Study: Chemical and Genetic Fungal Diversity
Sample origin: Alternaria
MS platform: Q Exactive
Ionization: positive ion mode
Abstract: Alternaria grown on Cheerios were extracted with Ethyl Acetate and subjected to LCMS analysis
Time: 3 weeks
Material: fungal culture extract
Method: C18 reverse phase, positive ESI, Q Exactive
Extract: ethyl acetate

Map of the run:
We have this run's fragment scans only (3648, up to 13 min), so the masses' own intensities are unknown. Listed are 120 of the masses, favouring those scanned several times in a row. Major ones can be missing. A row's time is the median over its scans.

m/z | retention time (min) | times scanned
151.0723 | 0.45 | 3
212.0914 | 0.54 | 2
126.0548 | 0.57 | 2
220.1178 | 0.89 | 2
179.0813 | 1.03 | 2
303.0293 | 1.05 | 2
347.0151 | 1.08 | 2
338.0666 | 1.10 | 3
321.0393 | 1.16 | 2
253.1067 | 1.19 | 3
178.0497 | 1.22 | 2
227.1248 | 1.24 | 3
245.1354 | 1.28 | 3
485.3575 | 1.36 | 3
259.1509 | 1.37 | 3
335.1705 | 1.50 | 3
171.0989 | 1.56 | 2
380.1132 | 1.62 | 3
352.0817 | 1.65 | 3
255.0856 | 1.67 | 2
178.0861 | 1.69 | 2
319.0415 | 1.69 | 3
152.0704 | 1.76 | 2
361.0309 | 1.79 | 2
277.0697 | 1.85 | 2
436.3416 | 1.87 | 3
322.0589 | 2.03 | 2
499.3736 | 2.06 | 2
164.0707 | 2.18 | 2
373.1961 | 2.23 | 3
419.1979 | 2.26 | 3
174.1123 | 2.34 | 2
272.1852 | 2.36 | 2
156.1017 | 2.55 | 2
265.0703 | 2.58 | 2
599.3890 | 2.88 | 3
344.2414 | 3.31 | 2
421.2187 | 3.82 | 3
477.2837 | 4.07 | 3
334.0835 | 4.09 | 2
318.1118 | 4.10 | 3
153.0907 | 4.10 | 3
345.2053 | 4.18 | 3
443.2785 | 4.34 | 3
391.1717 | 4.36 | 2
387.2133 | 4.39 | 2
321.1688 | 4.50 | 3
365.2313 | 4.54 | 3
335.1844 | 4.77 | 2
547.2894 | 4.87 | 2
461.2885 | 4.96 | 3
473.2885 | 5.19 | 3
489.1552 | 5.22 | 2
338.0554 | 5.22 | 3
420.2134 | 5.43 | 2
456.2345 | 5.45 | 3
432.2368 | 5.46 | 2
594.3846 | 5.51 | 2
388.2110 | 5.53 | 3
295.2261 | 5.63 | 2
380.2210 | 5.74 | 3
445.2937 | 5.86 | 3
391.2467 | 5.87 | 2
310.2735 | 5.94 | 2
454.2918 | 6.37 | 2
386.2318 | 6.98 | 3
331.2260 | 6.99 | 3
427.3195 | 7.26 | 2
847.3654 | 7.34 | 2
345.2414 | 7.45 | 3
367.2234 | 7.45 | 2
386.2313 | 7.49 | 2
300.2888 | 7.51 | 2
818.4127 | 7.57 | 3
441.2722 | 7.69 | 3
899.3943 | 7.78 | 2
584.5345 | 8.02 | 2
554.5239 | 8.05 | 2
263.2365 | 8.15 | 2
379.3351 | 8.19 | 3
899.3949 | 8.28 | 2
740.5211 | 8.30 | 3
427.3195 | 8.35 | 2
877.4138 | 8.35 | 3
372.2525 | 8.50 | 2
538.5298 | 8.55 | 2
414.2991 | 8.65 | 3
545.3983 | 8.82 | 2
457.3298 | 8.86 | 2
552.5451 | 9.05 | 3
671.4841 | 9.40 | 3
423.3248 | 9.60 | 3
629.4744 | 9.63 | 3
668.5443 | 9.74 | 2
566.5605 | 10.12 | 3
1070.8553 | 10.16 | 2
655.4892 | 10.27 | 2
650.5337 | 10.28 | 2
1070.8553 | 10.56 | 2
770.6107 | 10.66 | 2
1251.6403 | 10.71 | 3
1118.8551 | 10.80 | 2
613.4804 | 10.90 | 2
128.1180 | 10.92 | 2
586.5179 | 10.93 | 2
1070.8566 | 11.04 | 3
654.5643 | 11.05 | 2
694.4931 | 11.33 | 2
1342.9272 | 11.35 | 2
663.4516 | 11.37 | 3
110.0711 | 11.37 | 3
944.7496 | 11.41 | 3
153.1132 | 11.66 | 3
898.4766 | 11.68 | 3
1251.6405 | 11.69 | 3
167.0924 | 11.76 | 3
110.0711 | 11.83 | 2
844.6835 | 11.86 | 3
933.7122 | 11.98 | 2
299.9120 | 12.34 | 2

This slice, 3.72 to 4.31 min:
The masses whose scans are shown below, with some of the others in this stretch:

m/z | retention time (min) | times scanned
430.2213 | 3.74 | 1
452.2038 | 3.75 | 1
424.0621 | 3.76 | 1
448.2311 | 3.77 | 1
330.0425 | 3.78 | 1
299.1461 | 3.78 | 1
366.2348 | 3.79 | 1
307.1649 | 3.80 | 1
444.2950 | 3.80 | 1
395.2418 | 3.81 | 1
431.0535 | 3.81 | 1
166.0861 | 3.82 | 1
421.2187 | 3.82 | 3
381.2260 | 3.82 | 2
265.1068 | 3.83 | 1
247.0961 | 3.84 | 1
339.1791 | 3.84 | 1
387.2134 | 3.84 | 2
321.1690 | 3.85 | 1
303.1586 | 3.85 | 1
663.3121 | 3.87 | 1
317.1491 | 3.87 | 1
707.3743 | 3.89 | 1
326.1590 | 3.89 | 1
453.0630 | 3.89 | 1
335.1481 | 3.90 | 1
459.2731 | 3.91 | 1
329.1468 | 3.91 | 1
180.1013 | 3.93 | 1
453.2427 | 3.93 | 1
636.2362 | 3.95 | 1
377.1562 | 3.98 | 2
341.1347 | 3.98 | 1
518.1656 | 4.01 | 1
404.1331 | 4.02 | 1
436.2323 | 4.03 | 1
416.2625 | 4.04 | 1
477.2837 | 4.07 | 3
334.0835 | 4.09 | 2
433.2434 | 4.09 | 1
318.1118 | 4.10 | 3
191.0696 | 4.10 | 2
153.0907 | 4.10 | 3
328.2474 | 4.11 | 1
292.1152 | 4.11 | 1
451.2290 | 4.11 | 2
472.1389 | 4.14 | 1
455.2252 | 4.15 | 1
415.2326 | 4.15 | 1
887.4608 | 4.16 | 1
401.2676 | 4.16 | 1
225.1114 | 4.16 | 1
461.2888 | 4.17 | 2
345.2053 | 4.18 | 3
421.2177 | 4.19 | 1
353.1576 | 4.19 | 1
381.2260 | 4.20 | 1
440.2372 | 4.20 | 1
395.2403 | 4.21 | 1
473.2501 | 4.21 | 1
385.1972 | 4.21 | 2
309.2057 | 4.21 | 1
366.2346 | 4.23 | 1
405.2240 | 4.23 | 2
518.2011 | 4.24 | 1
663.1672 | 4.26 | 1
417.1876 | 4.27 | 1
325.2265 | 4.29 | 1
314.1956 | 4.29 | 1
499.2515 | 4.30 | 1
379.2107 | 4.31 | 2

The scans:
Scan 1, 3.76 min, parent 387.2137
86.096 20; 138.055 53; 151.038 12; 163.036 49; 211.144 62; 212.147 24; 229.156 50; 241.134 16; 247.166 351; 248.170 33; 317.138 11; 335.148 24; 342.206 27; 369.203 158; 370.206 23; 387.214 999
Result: Ion C21H32NaO5+, likely [M+Na]+ of C21H32O5; structure open. Likely class: Prenol lipids.
Peak assignments: 387.214 = precursor | 369.203 = C21H30NaO4+ | 247.166 = C14H24NaO2+ | 229.156 = C14H22NaO+ | 163.036 = C7H8NaO3+

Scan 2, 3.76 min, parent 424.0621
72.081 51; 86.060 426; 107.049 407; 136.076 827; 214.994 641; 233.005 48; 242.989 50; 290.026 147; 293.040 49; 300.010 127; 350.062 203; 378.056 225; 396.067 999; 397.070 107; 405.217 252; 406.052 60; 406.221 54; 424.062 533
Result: Ion C17H18N3O6S2+, likely [M+H]+ of C17H17N3O6S2; structure open.
Peak assignments: 424.062 = precursor | 406.052 = C17H16N3O5S2+ | 396.067 = C16H18N3O5S2+ | 378.056 = C16H16N3O4S2+ | 350.062 = C15H16N3O3S2+ | 300.010 = C10H10N3O4S2+ | 293.040 = C13H13N2O2S2+ | 290.026 = C9H12N3O4S2+ | 136.076 = C8H10NO+ | 107.049 = C7H7O+ | 86.060 = C4H8NO+ | 72.081 = C4H10N+

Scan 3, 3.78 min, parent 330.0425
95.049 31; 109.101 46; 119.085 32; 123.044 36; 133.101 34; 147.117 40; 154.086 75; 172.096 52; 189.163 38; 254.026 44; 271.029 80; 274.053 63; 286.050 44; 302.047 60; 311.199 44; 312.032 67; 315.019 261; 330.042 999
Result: Ion C16H12NO5S+, likely [M+H]+ of C16H11NO5S; structure open.
Peak assignments: 330.042 = precursor | 315.019 = C15H9NO5S+• | 312.032 = C16H10NO4S+ | 302.047 = C15H12NO4S+ | 274.053 = C14H12NO3S+ | 271.029 = C14H9NO3S+• | 254.026 = C14H8NO2S+ | 123.044 = C7H7O2+ | 95.049 = C6H7O+

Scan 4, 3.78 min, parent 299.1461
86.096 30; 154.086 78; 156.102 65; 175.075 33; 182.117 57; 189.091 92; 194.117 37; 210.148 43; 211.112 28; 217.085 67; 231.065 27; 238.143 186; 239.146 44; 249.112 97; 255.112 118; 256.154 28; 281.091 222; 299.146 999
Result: By mass alone: 156.102 C8H14NO2+, 154.086 C8H12NO2+, 86.096 C5H12N+. Formula: undetermined. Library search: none.

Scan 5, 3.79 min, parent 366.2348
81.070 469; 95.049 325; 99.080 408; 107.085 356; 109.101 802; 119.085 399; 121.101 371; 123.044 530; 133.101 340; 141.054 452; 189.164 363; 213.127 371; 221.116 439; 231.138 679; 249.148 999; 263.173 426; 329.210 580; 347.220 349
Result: Ion C21H33O5+, likely [M+H]+ of C21H32O5; structure open. What was isolated is the M+1 isotope of that ion.

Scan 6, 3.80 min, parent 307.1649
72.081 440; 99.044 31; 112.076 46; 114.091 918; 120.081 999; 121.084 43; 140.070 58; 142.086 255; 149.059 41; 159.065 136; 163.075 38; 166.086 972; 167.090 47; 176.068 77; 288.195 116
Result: [M+H]+ of C16H22N2O4; a weak lead is Acetyl-valyl-phenylalanine, CC(=O)NC(C(=O)NC(Cc1ccccc1)C(=O)O)C(C)C or something close to it. Likely class: Carboxylic acids and derivatives.
Peak assignments: 166.086 = C9H12NO2+ | 159.065 = C7H11O4+ | 149.059 = C9H9O2+ | 142.086 = C7H12NO2+ | 140.070 = C7H10NO2+ | 120.081 = C8H10N+ | 114.091 = C6H12NO+ | 112.076 = C6H10NO+ | 72.081 = C4H10N+

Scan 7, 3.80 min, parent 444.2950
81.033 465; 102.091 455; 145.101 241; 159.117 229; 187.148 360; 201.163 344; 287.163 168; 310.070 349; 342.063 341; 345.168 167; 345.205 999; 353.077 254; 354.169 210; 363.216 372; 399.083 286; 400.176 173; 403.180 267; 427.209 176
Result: Tentative composition C23H42NO7+. The call may need more than this one scan.
Peak assignments: 363.216 = C21H31O5+ | 345.205 = C21H29O4+ | 201.163 = C15H21+ | 187.148 = C14H19+ | 159.117 = C12H15+ | 145.101 = C11H13+ | 81.033 = C5H5O+

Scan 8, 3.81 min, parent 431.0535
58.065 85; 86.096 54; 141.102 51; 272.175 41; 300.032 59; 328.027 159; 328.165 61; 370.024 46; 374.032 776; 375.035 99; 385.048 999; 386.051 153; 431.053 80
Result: Ion C19H15N2O8S+, likely [M+H]+ of C19H14N2O8S; structure open. Likely class: Carboxylic acids and derivatives.
Peak assignments: 431.053 = precursor | 385.048 = C18H13N2O6S+ | 374.032 = C17H12NO7S+ | 328.027 = C16H10NO5S+ | 300.032 = C15H10NO4S+

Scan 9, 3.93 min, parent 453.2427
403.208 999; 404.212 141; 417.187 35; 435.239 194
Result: Tentative composition C22H38NaO8+.

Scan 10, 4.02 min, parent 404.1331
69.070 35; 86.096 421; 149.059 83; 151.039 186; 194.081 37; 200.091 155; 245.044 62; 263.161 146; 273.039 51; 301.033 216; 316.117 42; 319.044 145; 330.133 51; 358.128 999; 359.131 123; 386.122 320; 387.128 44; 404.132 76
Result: Ion C20H22NO8+, likely [M+H]+ of C20H21NO8; structure open.
Peak assignments: 404.132 = precursor | 386.122 = C20H20NO7+ | 358.128 = C19H20NO6+ | 330.133 = C18H20NO5+ | 319.044 = C15H11O8+ | 316.117 = C17H18NO5+ | 301.033 = C15H9O7+ | 273.039 = C14H9O6+ | 245.044 = C13H9O5+ | 200.091 = C9H14NO4+ | 151.039 = C8H7O3+ | 149.059 = C9H9O2+ | 86.096 = C5H12N+

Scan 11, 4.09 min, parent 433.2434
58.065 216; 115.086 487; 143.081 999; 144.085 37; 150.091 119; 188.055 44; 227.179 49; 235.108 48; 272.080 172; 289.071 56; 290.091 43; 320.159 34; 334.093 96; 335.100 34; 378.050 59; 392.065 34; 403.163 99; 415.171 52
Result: [M+H]+ of C22H32N4O5; a weak lead is CC(C)CC1NC(=O)C(C)N(C)C(=O)CNC(=O)C(C(O)c2ccccc2)N(C)C1=O or something close to it. Likely class: Carboxylic acids and derivatives.
Possible structures for C22H32N4O5 [M+H]+ (probability): CC(C)CC1NC(=O)C(C)N(C)C(=O)CNC(=O)C(C(O)c2ccccc2)N(C)C1=O: 41% | CC(C)CC1NC(=O)CNC(=O)C(C)N(C)C(=O)C(C(O)c2ccccc2)N(C)C1=O: 5% | not listed: 54%
Peak assignments: 235.108 = C12H15N2O3+ | 227.179 = C17H23+ | 188.055 = C7H10NO5+ | 150.091 = C9H12NO+ | 143.081 = C6H11N2O2+ | 115.086 = C5H11N2O+ | 58.065 = C3H8N+

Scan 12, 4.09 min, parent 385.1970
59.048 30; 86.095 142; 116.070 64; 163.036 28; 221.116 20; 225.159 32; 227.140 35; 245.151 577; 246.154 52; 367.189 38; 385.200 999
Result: By mass alone: 116.070 C5H10NO2+, 59.048 C3H7O+. Formula: undetermined. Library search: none.

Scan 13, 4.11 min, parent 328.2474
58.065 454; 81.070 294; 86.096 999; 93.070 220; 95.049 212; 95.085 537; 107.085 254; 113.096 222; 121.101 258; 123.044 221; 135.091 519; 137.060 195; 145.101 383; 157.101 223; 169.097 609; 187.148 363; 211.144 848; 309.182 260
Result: Tentative composition C18H34NO4+.
Peak assignments: 157.101 = C12H13+ | 145.101 = C11H13+ | 137.060 = C8H9O2+ | 123.044 = C7H7O2+ | 113.096 = C7H13O+ | 107.085 = C8H11+ | 95.085 = C7H11+ | 95.049 = C6H7O+ | 93.070 = C7H9+ | 81.070 = C6H9+

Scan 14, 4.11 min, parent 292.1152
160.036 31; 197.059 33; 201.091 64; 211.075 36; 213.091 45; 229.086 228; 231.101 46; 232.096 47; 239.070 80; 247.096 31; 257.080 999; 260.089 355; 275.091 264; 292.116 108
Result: Ion formula C13H19NNaO5+; adduct and structure open. This scan alone may not settle the call.

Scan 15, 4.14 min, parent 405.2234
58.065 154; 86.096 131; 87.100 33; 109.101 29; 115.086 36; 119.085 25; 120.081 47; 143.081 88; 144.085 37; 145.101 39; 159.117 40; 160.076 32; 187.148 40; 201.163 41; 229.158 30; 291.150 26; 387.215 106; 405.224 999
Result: By mass alone: 159.117 C12H15+, 145.101 C11H13+, 143.081 C6H11N2O2+, 120.081 C8H10N+, 119.085 C9H11+, 115.086 C5H11N2O+, 109.101 C8H13+, 86.096 C5H12N+, 58.065 C3H8N+. Ranked ion formulas (unconfirmed): C19H29N6O4+, score 0.47. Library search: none.

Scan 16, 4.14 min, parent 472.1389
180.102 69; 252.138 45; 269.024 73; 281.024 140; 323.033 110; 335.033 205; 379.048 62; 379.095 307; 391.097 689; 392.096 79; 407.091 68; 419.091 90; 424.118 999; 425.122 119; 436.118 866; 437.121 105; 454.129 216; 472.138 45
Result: Precursor loses H2O to 454.129, 2 H2O to 436.118. Formula: undetermined. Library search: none.

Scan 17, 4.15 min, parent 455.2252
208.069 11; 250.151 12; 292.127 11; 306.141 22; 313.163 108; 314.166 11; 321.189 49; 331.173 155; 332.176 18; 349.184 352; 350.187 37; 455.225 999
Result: Elutes with scan 11, and the two masses fit one molecule, C22H32N4O5, as [M+H]+ there and [M+Na]+ here. [M+Na]+ of C22H32N4O5; a weak lead is CC(C)CC1NC(=O)C(C)N(C)C(=O)CNC(=O)C(C(O)c2ccccc2)N(C)C1=O or something close to it.
Peak assignments: 455.225 = precursor | 349.184 = C15H26N4NaO4+ | 331.173 = C15H24N4NaO3+ | 321.189 = C14H26N4NaO3+ | 313.163 = C15H22N4NaO2+ | 306.141 = C13H21N3NaO4+

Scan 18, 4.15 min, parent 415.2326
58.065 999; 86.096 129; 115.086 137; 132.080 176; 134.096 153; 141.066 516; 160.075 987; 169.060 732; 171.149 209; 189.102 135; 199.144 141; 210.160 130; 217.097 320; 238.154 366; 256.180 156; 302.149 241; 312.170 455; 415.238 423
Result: [M+H]+ of C22H30N4O4; a weak lead is Tentoxin, CC(C)CC1NC(=O)C(C)N(C)C(=O)CNC(=O)C(=Cc2ccccc2)N(C)C1=O or something close to it. Likely class: Carboxylic acids and derivatives.
Peak assignments: 415.238 = precursor | 312.170 = C18H22N3O2+ | 302.149 = C16H20N3O3+ | 256.180 = C16H22N3+ | 238.154 = C12H20N3O2+ | 217.097 = C12H13N2O2+ | 210.160 = C11H20N3O+ | 199.144 = C10H19N2O2+ | 189.102 = C11H13N2O+ | 171.149 = C9H19N2O+ | 169.060 = C7H9N2O3+ | 160.075 = C10H10NO+ | 141.066 = C6H9N2O2+ | 134.096 = C9H12N+ | 132.080 = C9H10N+ | 115.086 = C5H11N2O+ | 86.096 = C5H12N+ | 58.065 = C3H8N+

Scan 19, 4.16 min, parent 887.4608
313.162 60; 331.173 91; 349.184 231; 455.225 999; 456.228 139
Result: Elutes with scan 11, and the two masses fit one molecule, C22H32N4O5, as [M+H]+ there and [2M+Na]+ here. The ion is then C44H64N8NaO10+.

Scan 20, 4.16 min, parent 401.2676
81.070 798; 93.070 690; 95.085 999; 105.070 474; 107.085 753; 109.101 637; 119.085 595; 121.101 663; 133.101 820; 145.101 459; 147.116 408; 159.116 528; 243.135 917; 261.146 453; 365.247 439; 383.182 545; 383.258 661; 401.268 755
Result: Precursor loses H2O to 383.258, 2 H2O to 365.247. By mass alone: 159.116 C12H15+, 147.116 C11H15+, 145.101 C11H13+, 133.101 C10H13+, 119.085 C9H11+, 109.101 C8H13+, 107.085 C8H11+, 105.070 C8H9+, 95.085 C7H11+, 93.070 C7H9+, 81.070 C6H9+. Formula: undetermined. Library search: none.

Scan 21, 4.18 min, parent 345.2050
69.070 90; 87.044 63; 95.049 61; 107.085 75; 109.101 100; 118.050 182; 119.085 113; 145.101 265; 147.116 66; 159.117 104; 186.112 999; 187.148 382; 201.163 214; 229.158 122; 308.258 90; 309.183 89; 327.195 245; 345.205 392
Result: Ion C21H29O4+, likely [M+H]+ of C21H28O4; structure open.
Peak assignments: 345.205 = precursor | 327.195 = C21H27O3+ | 309.183 = C21H25O2+ | 229.158 = C16H21O+ | 201.163 = C15H21+ | 187.148 = C14H19+ | 159.117 = C12H15+ | 147.116 = C11H15+ | 145.101 = C11H13+ | 119.085 = C9H11+ | 109.101 = C8H13+ | 107.085 = C8H11+ | 95.049 = C6H7O+ | 87.044 = C4H7O2+ | 69.070 = C5H9+

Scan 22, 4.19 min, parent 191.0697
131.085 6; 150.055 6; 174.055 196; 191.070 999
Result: Ion formula C11H11O3+; adduct and structure open. This scan alone may not settle the call.

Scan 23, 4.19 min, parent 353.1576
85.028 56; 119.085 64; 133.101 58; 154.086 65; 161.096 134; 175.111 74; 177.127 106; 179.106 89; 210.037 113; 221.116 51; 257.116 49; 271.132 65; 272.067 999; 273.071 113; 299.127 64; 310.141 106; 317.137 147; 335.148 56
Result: Ion C18H25O7+, likely [M+H]+ of C18H24O7; structure open.

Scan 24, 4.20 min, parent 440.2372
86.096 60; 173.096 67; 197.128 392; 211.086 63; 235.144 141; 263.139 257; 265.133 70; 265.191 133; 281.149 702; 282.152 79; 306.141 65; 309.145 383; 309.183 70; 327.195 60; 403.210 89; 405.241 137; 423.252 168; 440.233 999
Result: By mass alone: 86.096 C5H12N+. Ranked ion formulas (unconfirmed): C21H34N3O7+, score 0.15. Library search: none.

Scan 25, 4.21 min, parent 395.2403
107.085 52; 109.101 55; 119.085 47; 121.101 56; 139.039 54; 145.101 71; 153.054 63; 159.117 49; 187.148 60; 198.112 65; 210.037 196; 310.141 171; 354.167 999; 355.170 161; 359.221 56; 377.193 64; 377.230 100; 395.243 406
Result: Tentative composition C22H35O6+. This scan alone may not settle the call. Some main peaks are unassigned, so the spectrum may be mixed.

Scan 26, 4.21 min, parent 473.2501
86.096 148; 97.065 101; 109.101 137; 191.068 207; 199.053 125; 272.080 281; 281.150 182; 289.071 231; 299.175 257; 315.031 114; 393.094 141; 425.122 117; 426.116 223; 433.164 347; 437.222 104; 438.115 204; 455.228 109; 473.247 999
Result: By mass alone: 109.101 C8H13+, 97.065 C6H9O+, 86.096 C5H12N+. Formula: undetermined. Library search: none.

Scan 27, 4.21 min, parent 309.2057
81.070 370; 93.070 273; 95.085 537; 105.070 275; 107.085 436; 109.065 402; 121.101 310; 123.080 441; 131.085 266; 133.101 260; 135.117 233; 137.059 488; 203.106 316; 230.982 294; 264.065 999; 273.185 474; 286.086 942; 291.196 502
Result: Precursor loses H2O to 291.196, 2 H2O to 273.185. By mass alone: 135.117 C10H15+, 133.101 C10H13+, 131.085 C10H11+, 123.080 C8H11O+, 109.065 C7H9O+, 107.085 C8H11+, 105.070 C8H9+, 95.085 C7H11+, 93.070 C7H9+, 81.070 C6H9+. Formula: undetermined. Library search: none.

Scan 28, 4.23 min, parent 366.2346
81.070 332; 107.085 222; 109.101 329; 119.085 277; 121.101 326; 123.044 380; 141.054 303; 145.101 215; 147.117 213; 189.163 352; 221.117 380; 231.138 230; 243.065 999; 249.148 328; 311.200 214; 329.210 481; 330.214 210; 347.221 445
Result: Ion C21H33O5+, likely [M+H]+ of C21H32O5; structure open. What was isolated is the M+1 isotope of that ion.

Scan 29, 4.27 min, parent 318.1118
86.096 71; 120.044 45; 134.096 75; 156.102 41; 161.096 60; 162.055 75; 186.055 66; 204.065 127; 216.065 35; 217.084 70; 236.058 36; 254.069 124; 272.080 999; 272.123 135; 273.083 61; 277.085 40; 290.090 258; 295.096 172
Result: By mass alone: 134.096 C9H12N+, 86.096 C5H12N+. Formula: undetermined. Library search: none.

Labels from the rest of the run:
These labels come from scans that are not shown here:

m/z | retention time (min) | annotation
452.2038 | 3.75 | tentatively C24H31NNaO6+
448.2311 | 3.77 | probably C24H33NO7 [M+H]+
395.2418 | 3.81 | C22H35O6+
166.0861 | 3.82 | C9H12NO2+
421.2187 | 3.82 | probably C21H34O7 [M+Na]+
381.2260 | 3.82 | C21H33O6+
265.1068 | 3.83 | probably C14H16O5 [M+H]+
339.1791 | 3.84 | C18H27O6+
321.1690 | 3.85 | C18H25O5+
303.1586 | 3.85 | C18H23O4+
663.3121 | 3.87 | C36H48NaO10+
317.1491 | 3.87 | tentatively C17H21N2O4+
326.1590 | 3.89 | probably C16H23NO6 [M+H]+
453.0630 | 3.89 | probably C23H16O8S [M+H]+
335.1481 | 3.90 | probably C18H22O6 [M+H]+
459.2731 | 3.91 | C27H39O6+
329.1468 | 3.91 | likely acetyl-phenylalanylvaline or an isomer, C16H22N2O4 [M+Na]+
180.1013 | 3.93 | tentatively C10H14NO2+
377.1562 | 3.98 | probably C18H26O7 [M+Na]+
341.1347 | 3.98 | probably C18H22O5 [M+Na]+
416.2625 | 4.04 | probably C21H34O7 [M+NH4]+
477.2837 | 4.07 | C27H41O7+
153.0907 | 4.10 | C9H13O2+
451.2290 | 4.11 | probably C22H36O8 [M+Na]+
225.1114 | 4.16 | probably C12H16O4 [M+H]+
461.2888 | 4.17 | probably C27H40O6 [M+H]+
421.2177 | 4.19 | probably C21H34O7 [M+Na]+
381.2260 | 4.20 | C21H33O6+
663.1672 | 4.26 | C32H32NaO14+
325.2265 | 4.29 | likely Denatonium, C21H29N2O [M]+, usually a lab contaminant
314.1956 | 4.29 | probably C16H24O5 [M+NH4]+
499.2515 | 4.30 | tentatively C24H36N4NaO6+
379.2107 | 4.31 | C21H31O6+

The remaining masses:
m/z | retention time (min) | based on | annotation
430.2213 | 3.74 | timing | probably [M+H-H2O]+ of the molecule that gives 448.2311 (C24H33NO7)
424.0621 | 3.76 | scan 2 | probably C17H17N3O6S2 [M+H]+
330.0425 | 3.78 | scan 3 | probably C16H11NO5S [M+H]+
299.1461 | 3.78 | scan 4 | unknown
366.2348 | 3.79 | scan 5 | perhaps an isotope peak of C21H33O5+
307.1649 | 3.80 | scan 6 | tentatively Acetyl-valyl-phenylalanine or an isomer, C16H22N2O4 [M+H]+
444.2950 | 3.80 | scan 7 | tentatively C23H42NO7+
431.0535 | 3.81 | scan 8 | probably C19H14N2O8S [M+H]+
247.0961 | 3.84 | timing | probably [M+H-H2O]+ of the molecule that gives 265.1068 (C14H16O5)
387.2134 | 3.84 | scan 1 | probably C21H32O5 [M+Na]+
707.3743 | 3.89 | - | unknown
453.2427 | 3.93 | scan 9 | tentatively C22H38NaO8+
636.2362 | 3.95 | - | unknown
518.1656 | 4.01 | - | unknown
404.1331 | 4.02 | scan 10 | probably C20H21NO8 [M+H]+
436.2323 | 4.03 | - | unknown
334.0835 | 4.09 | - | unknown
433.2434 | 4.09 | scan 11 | tentatively CC(C)CC1NC(=O)C(C)N(C)C(=O)CNC(=O)C(C(O)c2ccccc2)N(C)C1=O or an isomer, C22H32N4O5 [M+H]+
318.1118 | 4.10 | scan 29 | unknown
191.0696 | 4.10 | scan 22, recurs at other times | probably C11H11O3+ (perhaps background, or a peak's tail)
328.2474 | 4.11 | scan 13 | tentatively C18H34NO4+
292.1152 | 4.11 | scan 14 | probably C13H19NNaO5+
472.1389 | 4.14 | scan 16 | unknown
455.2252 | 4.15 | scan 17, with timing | probably [M+Na]+ of the molecule that gives 433.2434 (C22H32N4O5)
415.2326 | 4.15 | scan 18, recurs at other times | tentatively Tentoxin or an isomer, C22H30N4O4 [M+H]+ (perhaps background, or a peak's tail)
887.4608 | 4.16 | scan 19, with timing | probably [2M+Na]+ of the molecule that gives 433.2434 (C22H32N4O5)
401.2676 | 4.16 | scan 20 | unknown
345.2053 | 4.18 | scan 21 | probably C21H28O4 [M+H]+
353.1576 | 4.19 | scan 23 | probably C18H24O7 [M+H]+
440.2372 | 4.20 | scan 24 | unknown
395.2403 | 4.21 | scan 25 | tentatively C22H35O6+ (the spectrum may be mixed)
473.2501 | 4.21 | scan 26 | unknown
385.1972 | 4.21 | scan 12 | unknown
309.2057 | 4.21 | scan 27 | unknown
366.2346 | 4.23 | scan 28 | perhaps an isotope peak of C21H33O5+
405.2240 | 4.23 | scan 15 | unknown
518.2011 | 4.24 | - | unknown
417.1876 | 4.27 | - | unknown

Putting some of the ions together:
- At 3.77 min, 2 masses probably come from one molecule, C24H33NO7: 448.2311 [M+H]+ and 430.2213 [M+H-H2O]+.
- At 3.83 min, 2 masses probably come from one molecule, C14H16O5: 265.1068 [M+H]+ and 247.0961 [M+H-H2O]+.
- At 4.09 min, 3 masses probably come from one molecule, tentatively CC(C)CC1NC(=O)C(C)N(C)C(=O)CNC(=O)C(C(O)c2ccccc2)N(C)C1=O or an isomer (C22H32N4O5): 433.2434 [M+H]+, 455.2252 [M+Na]+ and 887.4608 [2M+Na]+.